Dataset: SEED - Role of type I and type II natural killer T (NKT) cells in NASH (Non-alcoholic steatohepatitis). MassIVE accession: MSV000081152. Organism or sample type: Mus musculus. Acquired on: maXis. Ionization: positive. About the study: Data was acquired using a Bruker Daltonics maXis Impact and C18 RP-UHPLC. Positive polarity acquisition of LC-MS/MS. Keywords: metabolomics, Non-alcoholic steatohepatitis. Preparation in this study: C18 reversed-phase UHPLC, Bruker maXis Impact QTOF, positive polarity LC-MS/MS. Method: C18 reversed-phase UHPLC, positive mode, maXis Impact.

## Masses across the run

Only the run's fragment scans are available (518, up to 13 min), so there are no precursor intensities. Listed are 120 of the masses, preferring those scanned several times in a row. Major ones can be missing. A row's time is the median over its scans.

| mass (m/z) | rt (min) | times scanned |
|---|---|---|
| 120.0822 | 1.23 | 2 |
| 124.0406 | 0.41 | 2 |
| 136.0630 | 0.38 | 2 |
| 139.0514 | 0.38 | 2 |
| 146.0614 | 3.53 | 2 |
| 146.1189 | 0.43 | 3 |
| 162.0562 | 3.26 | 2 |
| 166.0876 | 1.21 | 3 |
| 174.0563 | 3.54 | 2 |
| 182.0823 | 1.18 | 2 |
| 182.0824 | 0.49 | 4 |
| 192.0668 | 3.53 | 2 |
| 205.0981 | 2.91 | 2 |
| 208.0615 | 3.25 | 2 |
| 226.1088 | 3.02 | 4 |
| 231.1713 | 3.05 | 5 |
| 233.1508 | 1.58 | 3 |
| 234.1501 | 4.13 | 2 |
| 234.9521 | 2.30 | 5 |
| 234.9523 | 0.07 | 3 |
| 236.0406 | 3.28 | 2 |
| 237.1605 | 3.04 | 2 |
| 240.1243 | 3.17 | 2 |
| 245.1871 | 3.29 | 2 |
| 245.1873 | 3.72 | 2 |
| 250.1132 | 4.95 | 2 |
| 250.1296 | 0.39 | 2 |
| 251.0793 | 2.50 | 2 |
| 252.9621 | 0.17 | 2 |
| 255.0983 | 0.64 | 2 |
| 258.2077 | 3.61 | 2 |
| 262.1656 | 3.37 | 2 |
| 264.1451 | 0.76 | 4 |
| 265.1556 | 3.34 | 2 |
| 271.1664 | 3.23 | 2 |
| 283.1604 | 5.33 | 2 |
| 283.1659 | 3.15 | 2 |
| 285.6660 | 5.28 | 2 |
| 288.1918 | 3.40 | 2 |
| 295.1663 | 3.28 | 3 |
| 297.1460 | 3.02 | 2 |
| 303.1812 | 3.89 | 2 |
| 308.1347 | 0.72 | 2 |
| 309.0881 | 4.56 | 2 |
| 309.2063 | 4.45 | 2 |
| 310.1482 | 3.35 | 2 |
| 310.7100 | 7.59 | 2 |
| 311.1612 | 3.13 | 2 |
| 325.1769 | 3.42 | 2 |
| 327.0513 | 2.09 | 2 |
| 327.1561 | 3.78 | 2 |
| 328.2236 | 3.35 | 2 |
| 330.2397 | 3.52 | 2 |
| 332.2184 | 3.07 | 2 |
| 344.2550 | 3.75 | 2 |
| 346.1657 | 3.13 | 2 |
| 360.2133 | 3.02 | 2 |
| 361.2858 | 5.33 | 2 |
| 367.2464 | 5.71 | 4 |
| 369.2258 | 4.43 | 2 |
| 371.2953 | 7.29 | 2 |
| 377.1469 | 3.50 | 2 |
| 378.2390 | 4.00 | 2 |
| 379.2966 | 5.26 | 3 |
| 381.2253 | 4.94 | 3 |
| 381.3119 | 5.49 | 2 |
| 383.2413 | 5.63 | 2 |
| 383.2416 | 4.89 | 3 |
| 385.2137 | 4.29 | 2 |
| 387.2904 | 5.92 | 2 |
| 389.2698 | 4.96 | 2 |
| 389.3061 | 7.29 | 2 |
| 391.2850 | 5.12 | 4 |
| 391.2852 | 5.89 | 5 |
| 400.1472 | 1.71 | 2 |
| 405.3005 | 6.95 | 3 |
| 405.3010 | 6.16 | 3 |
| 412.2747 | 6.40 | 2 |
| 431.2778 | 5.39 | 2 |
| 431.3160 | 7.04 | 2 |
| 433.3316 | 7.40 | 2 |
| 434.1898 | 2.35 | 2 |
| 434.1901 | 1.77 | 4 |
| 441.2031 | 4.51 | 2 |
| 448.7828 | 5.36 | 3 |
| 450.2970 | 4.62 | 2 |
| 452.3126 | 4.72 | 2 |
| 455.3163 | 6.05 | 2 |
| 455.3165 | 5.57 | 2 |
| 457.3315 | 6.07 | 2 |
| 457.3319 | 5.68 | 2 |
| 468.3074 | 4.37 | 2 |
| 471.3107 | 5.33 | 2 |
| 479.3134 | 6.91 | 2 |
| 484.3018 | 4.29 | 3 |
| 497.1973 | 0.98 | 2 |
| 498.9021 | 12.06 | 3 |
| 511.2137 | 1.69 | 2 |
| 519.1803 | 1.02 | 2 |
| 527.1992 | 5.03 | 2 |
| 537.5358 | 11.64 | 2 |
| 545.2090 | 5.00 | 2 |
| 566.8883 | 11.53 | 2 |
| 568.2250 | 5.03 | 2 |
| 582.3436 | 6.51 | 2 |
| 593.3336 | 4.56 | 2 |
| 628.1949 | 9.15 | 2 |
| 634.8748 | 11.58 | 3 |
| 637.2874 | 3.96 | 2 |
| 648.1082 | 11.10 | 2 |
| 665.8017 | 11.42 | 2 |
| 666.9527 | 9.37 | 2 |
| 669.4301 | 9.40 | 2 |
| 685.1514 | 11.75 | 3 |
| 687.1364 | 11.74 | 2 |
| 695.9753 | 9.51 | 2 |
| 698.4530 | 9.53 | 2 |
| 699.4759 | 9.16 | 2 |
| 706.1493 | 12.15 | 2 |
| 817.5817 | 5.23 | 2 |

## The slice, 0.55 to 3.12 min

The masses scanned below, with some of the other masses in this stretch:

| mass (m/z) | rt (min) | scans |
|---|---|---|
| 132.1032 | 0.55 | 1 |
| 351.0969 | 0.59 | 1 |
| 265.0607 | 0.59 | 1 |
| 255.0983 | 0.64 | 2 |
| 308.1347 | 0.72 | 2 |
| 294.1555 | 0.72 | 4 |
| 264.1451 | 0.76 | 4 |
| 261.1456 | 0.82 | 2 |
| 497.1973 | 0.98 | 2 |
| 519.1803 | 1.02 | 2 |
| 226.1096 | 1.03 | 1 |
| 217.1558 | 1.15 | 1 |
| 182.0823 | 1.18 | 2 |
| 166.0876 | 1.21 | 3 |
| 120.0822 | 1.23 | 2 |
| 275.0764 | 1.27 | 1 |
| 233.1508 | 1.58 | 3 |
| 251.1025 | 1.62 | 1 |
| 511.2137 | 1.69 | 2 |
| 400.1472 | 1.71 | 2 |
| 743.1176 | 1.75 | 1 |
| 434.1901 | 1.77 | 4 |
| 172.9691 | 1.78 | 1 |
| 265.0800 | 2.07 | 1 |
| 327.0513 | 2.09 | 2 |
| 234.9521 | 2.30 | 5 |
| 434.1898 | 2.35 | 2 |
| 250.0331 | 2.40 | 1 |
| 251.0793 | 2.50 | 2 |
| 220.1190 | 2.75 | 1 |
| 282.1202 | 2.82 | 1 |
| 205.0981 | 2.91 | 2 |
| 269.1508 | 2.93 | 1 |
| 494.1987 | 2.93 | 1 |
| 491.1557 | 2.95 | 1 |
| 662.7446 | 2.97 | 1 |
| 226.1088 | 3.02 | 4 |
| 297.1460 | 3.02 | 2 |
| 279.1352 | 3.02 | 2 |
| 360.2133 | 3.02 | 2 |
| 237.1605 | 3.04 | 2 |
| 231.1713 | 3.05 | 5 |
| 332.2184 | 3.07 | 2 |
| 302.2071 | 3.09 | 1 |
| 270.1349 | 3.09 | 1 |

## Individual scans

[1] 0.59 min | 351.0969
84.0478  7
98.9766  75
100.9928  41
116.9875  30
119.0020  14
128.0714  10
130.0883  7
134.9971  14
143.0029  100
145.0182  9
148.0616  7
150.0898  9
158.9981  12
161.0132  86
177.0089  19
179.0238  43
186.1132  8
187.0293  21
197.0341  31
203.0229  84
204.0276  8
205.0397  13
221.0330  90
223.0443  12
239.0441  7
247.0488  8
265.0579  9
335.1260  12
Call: Reads as calcium adduct ion (CaC12H23O9+).

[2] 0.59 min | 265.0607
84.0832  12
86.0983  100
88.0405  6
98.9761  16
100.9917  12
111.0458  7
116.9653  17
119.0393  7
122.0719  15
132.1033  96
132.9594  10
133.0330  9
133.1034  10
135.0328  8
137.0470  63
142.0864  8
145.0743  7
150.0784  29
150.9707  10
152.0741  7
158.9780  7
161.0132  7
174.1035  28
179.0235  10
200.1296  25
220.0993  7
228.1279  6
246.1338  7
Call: Small ions: 88.0405 C3H6NO2+, 86.0983 C5H12N+, 84.0832 C5H10N+. Formula: undetermined. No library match.

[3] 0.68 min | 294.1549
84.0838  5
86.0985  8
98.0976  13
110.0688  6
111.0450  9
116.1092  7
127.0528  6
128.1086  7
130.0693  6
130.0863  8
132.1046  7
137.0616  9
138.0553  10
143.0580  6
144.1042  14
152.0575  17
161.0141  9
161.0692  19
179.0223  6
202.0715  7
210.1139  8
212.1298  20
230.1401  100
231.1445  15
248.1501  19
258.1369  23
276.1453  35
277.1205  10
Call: Ion C12H24NO7+, likely [M+H]+ of C12H23NO7; structure open. Class: Carboxylic acids and derivatives.
Peak assignments:
86.0985: C5H12N+
98.0976: C6H12N+
111.0450: C6H7O2+
116.1092: C6H14NO+
128.1086: C7H14NO+
130.0863: C6H12NO2+
132.1046: C6H14NO2+
137.0616: C8H9O2+
138.0553: C7H8NO2+
144.1042: C7H14NO2+
152.0575: C4H10NO5+
210.1139: C11H16NO3+
212.1298: C11H18NO3+
230.1401: C11H20NO4+
248.1501: C11H22NO5+
258.1369: C12H20NO5+
276.1453: C12H22NO6+

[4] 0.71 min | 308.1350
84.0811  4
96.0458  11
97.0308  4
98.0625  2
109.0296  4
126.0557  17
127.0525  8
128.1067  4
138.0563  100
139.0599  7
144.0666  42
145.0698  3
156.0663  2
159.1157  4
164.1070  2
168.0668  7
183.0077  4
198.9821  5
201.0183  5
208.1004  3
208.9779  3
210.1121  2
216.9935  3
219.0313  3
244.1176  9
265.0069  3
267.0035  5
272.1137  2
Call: Ion C12H22NO8+, likely [M+H]+ of C12H21NO8; structure open. Class: Organooxygen compounds.
Peak assignments:
84.0811: C5H10N+
96.0458: C5H6NO+
109.0296: C6H5O2+
126.0557: C6H8NO2+
128.1067: C7H14NO+
138.0563: C7H8NO2+
144.0666: C6H10NO3+
168.0668: C8H10NO3+
244.1176: C11H18NO5+

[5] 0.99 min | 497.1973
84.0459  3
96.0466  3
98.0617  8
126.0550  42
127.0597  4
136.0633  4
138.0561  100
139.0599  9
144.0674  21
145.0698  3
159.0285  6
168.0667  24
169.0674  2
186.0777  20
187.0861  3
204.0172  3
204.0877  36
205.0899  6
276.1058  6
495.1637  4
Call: C19H32N2O13, seen as [M+H]+. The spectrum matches (NAG)(NAM)-None, CC(=O)NC1C(OC2C(CO)OC(O)C(NC(C)=O)C2OC(C)C(=O)O)OC(CO)C(O)C1O (MSI level 2). Stereochemistry is not determined. Compound class: Organic oxygen compounds / Organooxygen compounds.
Peak assignments:
84.0459: C4H6NO+
98.0617: C5H8NO+
126.0550: C6H8NO2+
138.0561: C7H8NO2+
144.0674: C6H10NO3+
168.0667: C8H10NO3+
186.0777: C8H12NO4+
204.0877: C8H14NO5+ HexNAc oxonium

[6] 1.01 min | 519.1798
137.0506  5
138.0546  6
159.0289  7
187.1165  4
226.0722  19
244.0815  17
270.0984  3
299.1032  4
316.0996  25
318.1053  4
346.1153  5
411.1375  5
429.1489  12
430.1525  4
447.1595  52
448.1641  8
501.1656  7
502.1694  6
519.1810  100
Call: Elutes with scan 5, and together they fit one molecule, C19H32N2O13, as [M+H]+ there and [M+Na]+ here. [M+Na]+ of C19H32N2O13, probably (NAG)(NAM)-None, CC(=O)NC1C(OC2C(CO)OC(O)C(NC(C)=O)C2OC(C)C(=O)O)OC(CO)C(O)C1O. Class: Organooxygen compounds.
Possible structures for C19H32N2O13 [M+Na]+ (probability):
0.72 (NAG)(NAM)-None, CC(=O)NC1C(OC2C(CO)OC(O)C(NC(C)=O)C2OC(C)C(=O)O)OC(CO)C(O)C1O
0.10 CC(=O)NC(C=O)C(OC(C)C(=O)O)C(OC1OC(CO)C(O)C(O)C1NC(C)=O)C(O)CO
0.03 beta-MurNAc-(1->4)-GlcpNAc, CC(=O)NC1C(O)OC(CO)C(OC2OC(CO)C(O)C(OC(C)C(=O)O)C2NC(C)=O)C1O
0.15 none of these
Peak assignments:
299.1032: C16H15N2O4+
316.0996: C11H19NNaO8+
447.1595: C16H28N2NaO11+
519.1810: precursor

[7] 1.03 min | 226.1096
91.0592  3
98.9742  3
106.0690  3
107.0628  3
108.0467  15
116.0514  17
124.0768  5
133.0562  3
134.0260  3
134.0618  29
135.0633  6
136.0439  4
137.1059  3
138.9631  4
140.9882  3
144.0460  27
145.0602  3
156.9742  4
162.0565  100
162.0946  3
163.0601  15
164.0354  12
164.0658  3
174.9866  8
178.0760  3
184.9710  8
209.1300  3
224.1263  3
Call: Ion C11H16NO4+, likely [M+H]+ of C11H15NO4; structure open.
Peak assignments:
108.0467: C6H6NO+
116.0514: C8H6N+
124.0768: C7H10NO+
134.0618: C8H8NO+
144.0460: C9H6NO+
162.0565: C9H8NO2+
164.0354: C8H6NO3+

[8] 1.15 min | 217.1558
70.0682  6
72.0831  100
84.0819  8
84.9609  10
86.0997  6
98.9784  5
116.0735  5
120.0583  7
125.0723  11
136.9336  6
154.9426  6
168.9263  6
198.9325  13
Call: Ion C10H21N2O3+, likely [M+H]+ of C10H20N2O3; structure open. Class: Carboxylic acids and derivatives. A better scan would help confirm this.
Peak assignments:
72.0831: C4H10N+
84.0819: C5H10N+

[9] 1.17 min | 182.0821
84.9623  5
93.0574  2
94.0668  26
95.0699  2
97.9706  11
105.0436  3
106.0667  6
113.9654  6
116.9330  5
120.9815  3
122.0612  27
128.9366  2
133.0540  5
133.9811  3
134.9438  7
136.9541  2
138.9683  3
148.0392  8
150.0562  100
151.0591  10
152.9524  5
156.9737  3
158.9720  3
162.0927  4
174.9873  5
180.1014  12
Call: Losses from the precursor: CH4O to 150.0562, C2H4O2 to 122.0612. Formula candidates: C9H12NO3+ 0.51. The first would be C9H11NO3 as [M+H]+. Assuming C9H12NO3+: peaks explained: 150.0562 C8H8NO2+, 148.0392 C8H6NO2+, 122.0612 C7H8NO+, 106.0667 C7H8N+, 94.0668 C6H8N+. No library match.

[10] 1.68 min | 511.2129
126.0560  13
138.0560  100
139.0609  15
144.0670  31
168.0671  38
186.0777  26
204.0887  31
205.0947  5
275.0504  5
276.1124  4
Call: The ion is C20H35N2O13+. Class: Organooxygen compounds.
Peak assignments:
126.0560: C6H8NO2+
138.0560: C7H8NO2+
144.0670: C6H10NO3+
168.0671: C8H10NO3+
186.0777: C8H12NO4+
204.0887: C8H14NO5+

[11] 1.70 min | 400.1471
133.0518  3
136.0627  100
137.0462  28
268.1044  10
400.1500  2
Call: Tentatively Nc1ncnc2c1ncn2C1OC(COC2OC(CO)C(O)C2O)C(O)C1O or a related isomer (C15H21N5O8, [M+H]+). Class: Purine nucleosides.
Possible structures for C15H21N5O8 [M+H]+ (probability):
0.18 Nc1ncnc2c1ncn2C1OC(COC2OC(CO)C(O)C2O)C(O)C1O
0.18 Nc1ncnc2c1ncn2C1OC(CO)C(OC2OC(CO)C(O)C2O)C1O
0.11 Nc1ncnc2c1ncn2C1OC(CO)C(O)C1OC1OC(CO)C(O)C1O
0.04 Nc1ncnc2c1ncn2C1OC(COC2OCC(O)C(O)C2O)C(O)C1O
0.04 OCC1OC(Nc2ncnc3c2ncn3C2OC(CO)C(O)C2O)C(O)C1O
0.45 none of these

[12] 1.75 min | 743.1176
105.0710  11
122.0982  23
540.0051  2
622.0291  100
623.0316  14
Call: Small ions: 122.0982 C8H12N+, 105.0710 C8H9+. Formula: undetermined. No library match.

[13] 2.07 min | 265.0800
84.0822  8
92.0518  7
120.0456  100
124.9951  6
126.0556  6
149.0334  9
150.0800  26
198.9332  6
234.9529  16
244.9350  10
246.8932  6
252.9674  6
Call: Tentatively Thymidine, Cc1cn(C2CC(O)C(CO)O2)c(=O)[nH]c1=O (C10H14N2O5, [M+Na]+). Class: Pyrimidine nucleosides. This ion alone may not settle the call.
Peak assignments:
84.0822: C5H10N+
92.0518: C6H6N+
120.0456: C7H6NO+
124.9951: C2H2N2NaO3+
126.0556: C6H8NO2+
149.0334: C5H6N2NaO2+

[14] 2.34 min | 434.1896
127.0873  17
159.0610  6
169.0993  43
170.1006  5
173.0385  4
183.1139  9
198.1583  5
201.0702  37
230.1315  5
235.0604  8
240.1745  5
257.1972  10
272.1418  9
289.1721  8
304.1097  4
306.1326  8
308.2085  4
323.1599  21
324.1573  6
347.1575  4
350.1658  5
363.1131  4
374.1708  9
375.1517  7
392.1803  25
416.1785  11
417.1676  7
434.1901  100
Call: Ion C17H32N5O4S2+, likely [M+H]+ of C17H31N5O4S2; structure open.
Peak assignments:
127.0873: C6H11N2O+
159.0610: C6H11N2OS+
169.0993: C8H13N2O2+
183.1139: C9H15N2O2+
230.1315: C13H16N3O+
289.1721: C12H25N4O2S+
304.1097: C10H18N5O4S+
350.1658: C16H24N5O2S+
374.1708: C15H28N5O2S2+
375.1517: C15H27N4O3S2+
392.1803: C15H30N5O3S2+
416.1785: C17H30N5O3S2+
417.1676: C17H29N4O4S2+
434.1901: precursor

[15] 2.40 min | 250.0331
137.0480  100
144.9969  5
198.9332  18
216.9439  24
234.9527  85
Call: Likely inorganic or metal-containing ion. A better scan would help confirm this.

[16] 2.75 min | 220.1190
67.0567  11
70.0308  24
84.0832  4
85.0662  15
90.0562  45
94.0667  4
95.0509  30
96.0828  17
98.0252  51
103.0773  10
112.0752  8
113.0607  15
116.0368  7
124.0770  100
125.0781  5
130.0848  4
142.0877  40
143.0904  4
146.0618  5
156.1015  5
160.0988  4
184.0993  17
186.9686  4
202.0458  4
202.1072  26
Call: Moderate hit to pantothenic acid, CC(C)(CO)C(O)C(=O)NCCC(=O)O; C9H17NO5 as [M+H]+. The formula is firmer than the structure. Belongs to Organic oxygen compounds > Organooxygen compounds.
Peak assignments:
70.0308: C3H4NO+
85.0662: C5H9O+
90.0562: C3H8NO2+
95.0509: C6H7O+
96.0828: C6H10N+
98.0252: C4H4NO2+
103.0773: C5H11O2+
112.0752: C6H10NO+
113.0607: C6H9O2+
116.0368: C4H6NO3+
124.0770: C7H10NO+
142.0877: C7H12NO2+
156.1015: C8H14NO2+
160.0988: C7H14NO3+
184.0993: C9H14NO3+
202.1072: C9H16NO4+

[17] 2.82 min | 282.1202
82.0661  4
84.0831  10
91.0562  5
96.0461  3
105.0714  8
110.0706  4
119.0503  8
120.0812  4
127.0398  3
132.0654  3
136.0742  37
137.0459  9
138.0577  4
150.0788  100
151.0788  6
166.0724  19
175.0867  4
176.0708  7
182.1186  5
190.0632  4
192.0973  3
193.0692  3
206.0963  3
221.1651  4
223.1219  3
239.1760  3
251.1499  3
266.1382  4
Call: Losses from the precursor: C5H8O4 to 150.0788. Small ions: 105.0714 C8H9+, 84.0831 C5H10N+. Formula: undetermined. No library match.

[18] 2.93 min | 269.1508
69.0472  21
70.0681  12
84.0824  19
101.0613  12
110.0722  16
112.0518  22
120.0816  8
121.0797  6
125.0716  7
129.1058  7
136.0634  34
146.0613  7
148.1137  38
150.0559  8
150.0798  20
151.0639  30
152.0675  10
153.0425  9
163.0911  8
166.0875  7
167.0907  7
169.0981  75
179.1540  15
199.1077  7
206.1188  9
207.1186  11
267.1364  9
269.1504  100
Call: Small ions: 148.1137 C10H14N+, 84.0824 C5H10N+. Formula candidates: C13H21N2O4+ 0.29. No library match.

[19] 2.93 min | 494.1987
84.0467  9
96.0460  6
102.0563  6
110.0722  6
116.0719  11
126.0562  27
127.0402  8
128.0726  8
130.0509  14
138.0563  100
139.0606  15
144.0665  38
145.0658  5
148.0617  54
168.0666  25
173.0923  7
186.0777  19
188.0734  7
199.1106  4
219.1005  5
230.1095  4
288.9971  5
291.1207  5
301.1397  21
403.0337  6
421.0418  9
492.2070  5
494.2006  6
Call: Tentatively CC(=O)NC1C(O)OC(CO)C(O)C1OC(C)C(=O)NC(C)C(=O)NC(CCC(=O)O)C(=O)O or a related isomer (C19H31N3O12, [M+H]+).
Peak assignments:
84.0467: C4H6NO+
96.0460: C5H6NO+
102.0563: C4H8NO2+
110.0722: C5H8N3+
116.0719: C5H10NO2+
126.0562: C6H8NO2+
127.0402: C6H7O3+
128.0726: C6H10NO2+
130.0509: C5H8NO3+
138.0563: C7H8NO2+
144.0665: C6H10NO3+
145.0658: C10H9O+
148.0617: C5H10NO4+
168.0666: C8H10NO3+
173.0923: C7H13N2O3+
186.0777: C8H12NO4+
188.0734: C11H10NO2+
199.1106: C9H15N2O3+
219.1005: C8H15N2O5+
291.1207: C11H19N2O7+
494.2006: precursor

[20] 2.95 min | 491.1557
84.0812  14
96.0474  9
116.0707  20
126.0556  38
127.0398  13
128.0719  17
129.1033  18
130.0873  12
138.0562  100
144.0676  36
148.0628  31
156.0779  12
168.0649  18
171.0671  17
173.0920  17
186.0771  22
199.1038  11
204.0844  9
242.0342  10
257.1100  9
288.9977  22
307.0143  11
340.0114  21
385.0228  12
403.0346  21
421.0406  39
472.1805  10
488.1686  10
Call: Small ions: 116.0707 C5H10NO2+, 84.0812 C5H10N+. Formula: undetermined. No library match.

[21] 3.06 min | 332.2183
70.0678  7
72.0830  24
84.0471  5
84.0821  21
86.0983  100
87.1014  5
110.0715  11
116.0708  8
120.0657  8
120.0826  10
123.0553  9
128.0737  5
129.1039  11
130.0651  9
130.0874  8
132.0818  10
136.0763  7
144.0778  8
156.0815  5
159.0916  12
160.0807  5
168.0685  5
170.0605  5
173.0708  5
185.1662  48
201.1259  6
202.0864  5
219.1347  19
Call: Ion C15H30N3O5+, likely [M+H]+ of C15H29N3O5; structure open.
Peak assignments:
72.0830: C4H10N+
84.0821: C5H10N+
86.0983: C5H12N+
110.0715: C5H8N3+
116.0708: C5H10NO2+
120.0657: C4H10NO3+
120.0826: C8H10N+
123.0553: C6H7N2O+
129.1039: C6H13N2O+
130.0651: C9H8N+
130.0874: C6H12NO2+
132.0818: C9H10N+
136.0763: C8H10NO+
144.0778: C5H10N3O2+
156.0815: C11H10N+
159.0916: C10H11N2+
168.0685: C8H10NO3+
170.0605: C11H8NO+
173.0708: C10H9N2O+
185.1662: C10H21N2O+
201.1259: C9H17N2O3+
219.1347: C9H19N2O4+

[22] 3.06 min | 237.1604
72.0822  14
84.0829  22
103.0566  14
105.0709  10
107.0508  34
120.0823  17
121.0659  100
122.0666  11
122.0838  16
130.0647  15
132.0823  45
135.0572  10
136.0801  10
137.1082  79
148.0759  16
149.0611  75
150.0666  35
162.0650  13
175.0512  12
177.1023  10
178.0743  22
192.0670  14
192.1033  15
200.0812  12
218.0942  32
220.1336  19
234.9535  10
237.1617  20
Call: Best ion formula, uncertain: C13H21N2O2+.
Peak assignments:
72.0822: C4H10N+
84.0829: C5H10N+
103.0566: C8H7+
105.0709: C8H9+
107.0508: C7H7O+
120.0823: C8H10N+
121.0659: C8H9O+
130.0647: C9H8N+
132.0823: C9H10N+
135.0572: C7H7N2O+
137.1082: C8H13N2+
148.0759: C9H10NO+
149.0611: C9H9O2+
177.1023: C10H13N2O+
192.1033: C11H14NO2+
220.1336: C13H18NO2+
237.1617: precursor

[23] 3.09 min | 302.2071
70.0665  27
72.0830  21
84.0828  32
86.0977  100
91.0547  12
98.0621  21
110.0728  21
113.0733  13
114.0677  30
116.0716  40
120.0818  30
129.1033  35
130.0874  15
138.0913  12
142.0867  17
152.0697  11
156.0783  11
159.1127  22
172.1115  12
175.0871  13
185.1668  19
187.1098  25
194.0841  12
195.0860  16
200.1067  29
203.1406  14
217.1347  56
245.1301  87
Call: Ion C14H28N3O4+, likely [M+H]+ of C14H27N3O4; structure open. A better scan would help confirm this.
Possible structures for C14H27N3O4 [M+H]+ (probability):
0.10 Ala-Leu-Val, CC(C)CC(NC(=O)C(C)N)C(=O)NC(C(=O)O)C(C)C
0.09 Ala-Ile-Val, CCC(C)C(NC(=O)C(C)N)C(=O)NC(C(=O)O)C(C)C
0.81 none of these
Peak assignments:
70.0665: C4H8N+
72.0830: C4H10N+
84.0828: C5H10N+
86.0977: C5H12N+
91.0547: C7H7+
98.0621: C5H8NO+
110.0728: C5H8N3+
113.0733: C5H9N2O+
114.0677: C4H8N3O+
116.0716: C5H10NO2+
120.0818: C8H10N+
129.1033: C6H13N2O+
130.0874: C6H12NO2+
138.0913: C8H12NO+
142.0867: C7H12NO2+
156.0783: C6H10N3O2+
159.1127: C7H15N2O2+
185.1668: C10H21N2O+
187.1098: C8H15N2O3+
203.1406: C9H19N2O3+
217.1347: C13H17N2O+

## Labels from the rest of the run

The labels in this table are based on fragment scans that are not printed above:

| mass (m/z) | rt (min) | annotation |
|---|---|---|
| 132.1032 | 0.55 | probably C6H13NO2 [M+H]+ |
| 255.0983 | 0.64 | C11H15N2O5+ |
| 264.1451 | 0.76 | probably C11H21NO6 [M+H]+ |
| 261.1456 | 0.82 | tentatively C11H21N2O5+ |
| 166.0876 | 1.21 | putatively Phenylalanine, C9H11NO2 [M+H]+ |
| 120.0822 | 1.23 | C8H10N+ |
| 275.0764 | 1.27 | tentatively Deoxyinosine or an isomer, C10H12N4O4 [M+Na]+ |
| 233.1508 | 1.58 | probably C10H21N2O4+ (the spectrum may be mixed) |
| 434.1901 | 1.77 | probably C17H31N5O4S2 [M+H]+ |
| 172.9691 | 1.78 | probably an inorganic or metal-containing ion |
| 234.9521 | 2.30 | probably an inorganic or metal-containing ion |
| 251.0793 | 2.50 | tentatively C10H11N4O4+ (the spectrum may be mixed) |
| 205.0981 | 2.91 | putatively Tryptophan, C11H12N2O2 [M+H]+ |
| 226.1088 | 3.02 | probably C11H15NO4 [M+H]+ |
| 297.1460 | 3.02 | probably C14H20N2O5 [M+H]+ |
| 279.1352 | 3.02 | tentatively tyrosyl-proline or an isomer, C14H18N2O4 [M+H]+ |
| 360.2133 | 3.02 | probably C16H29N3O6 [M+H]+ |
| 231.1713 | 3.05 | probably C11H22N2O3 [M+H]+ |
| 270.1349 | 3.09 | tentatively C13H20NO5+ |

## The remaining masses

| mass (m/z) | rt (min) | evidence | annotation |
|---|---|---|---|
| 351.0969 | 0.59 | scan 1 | probably a calcium adduct ion |
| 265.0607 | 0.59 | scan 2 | unknown |
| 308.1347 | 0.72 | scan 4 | probably C12H21NO8 [M+H]+ |
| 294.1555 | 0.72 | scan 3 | probably C12H23NO7 [M+H]+ |
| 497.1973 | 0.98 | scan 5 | putatively (NAG)(NAM)-None, C19H32N2O13 [M+H]+ |
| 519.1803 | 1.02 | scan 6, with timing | probably [M+Na]+ of the molecule that gives 497.1973 (putatively (NAG)(NAM)-None) |
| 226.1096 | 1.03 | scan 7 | probably C11H15NO4 [M+H]+ |
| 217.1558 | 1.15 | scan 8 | probably C10H20N2O3 [M+H]+ |
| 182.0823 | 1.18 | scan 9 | unknown |
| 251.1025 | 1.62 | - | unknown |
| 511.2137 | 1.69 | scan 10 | C20H35N2O13+ |
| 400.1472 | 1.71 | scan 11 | tentatively Nc1ncnc2c1ncn2C1OC(COC2OC(CO)C(O)C2O)C(O)C1O or an isomer, C15H21N5O8 [M+H]+ |
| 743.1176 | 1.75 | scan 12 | unknown |
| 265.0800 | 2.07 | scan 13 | tentatively Thymidine, C10H14N2O5 [M+Na]+ |
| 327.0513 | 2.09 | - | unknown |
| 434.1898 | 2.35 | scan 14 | probably C17H31N5O4S2 [M+H]+ |
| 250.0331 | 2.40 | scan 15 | probably an inorganic or metal-containing ion |
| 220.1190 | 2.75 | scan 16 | tentatively pantothenic acid or an isomer, C9H17NO5 [M+H]+ |
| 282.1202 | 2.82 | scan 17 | unknown |
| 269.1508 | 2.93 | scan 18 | unknown |
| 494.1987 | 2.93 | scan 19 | tentatively CC(=O)NC1C(O)OC(CO)C(O)C1OC(C)C(=O)NC(C)C(=O)NC(CCC(=O)O)C(=O)O or an isomer, C19H31N3O12 [M+H]+ |
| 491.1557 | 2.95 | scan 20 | unknown |
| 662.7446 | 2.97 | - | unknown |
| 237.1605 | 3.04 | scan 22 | tentatively C13H21N2O2+ |
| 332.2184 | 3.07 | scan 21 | probably C15H29N3O5 [M+H]+ |
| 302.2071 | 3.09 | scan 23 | probably C14H27N3O4 [M+H]+ |

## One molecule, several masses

- At 0.98 min, 2 masses probably come from one molecule, putatively (NAG)(NAM)-None (C19H32N2O13): 497.1973 [M+H]+ and 519.1803 [M+Na]+.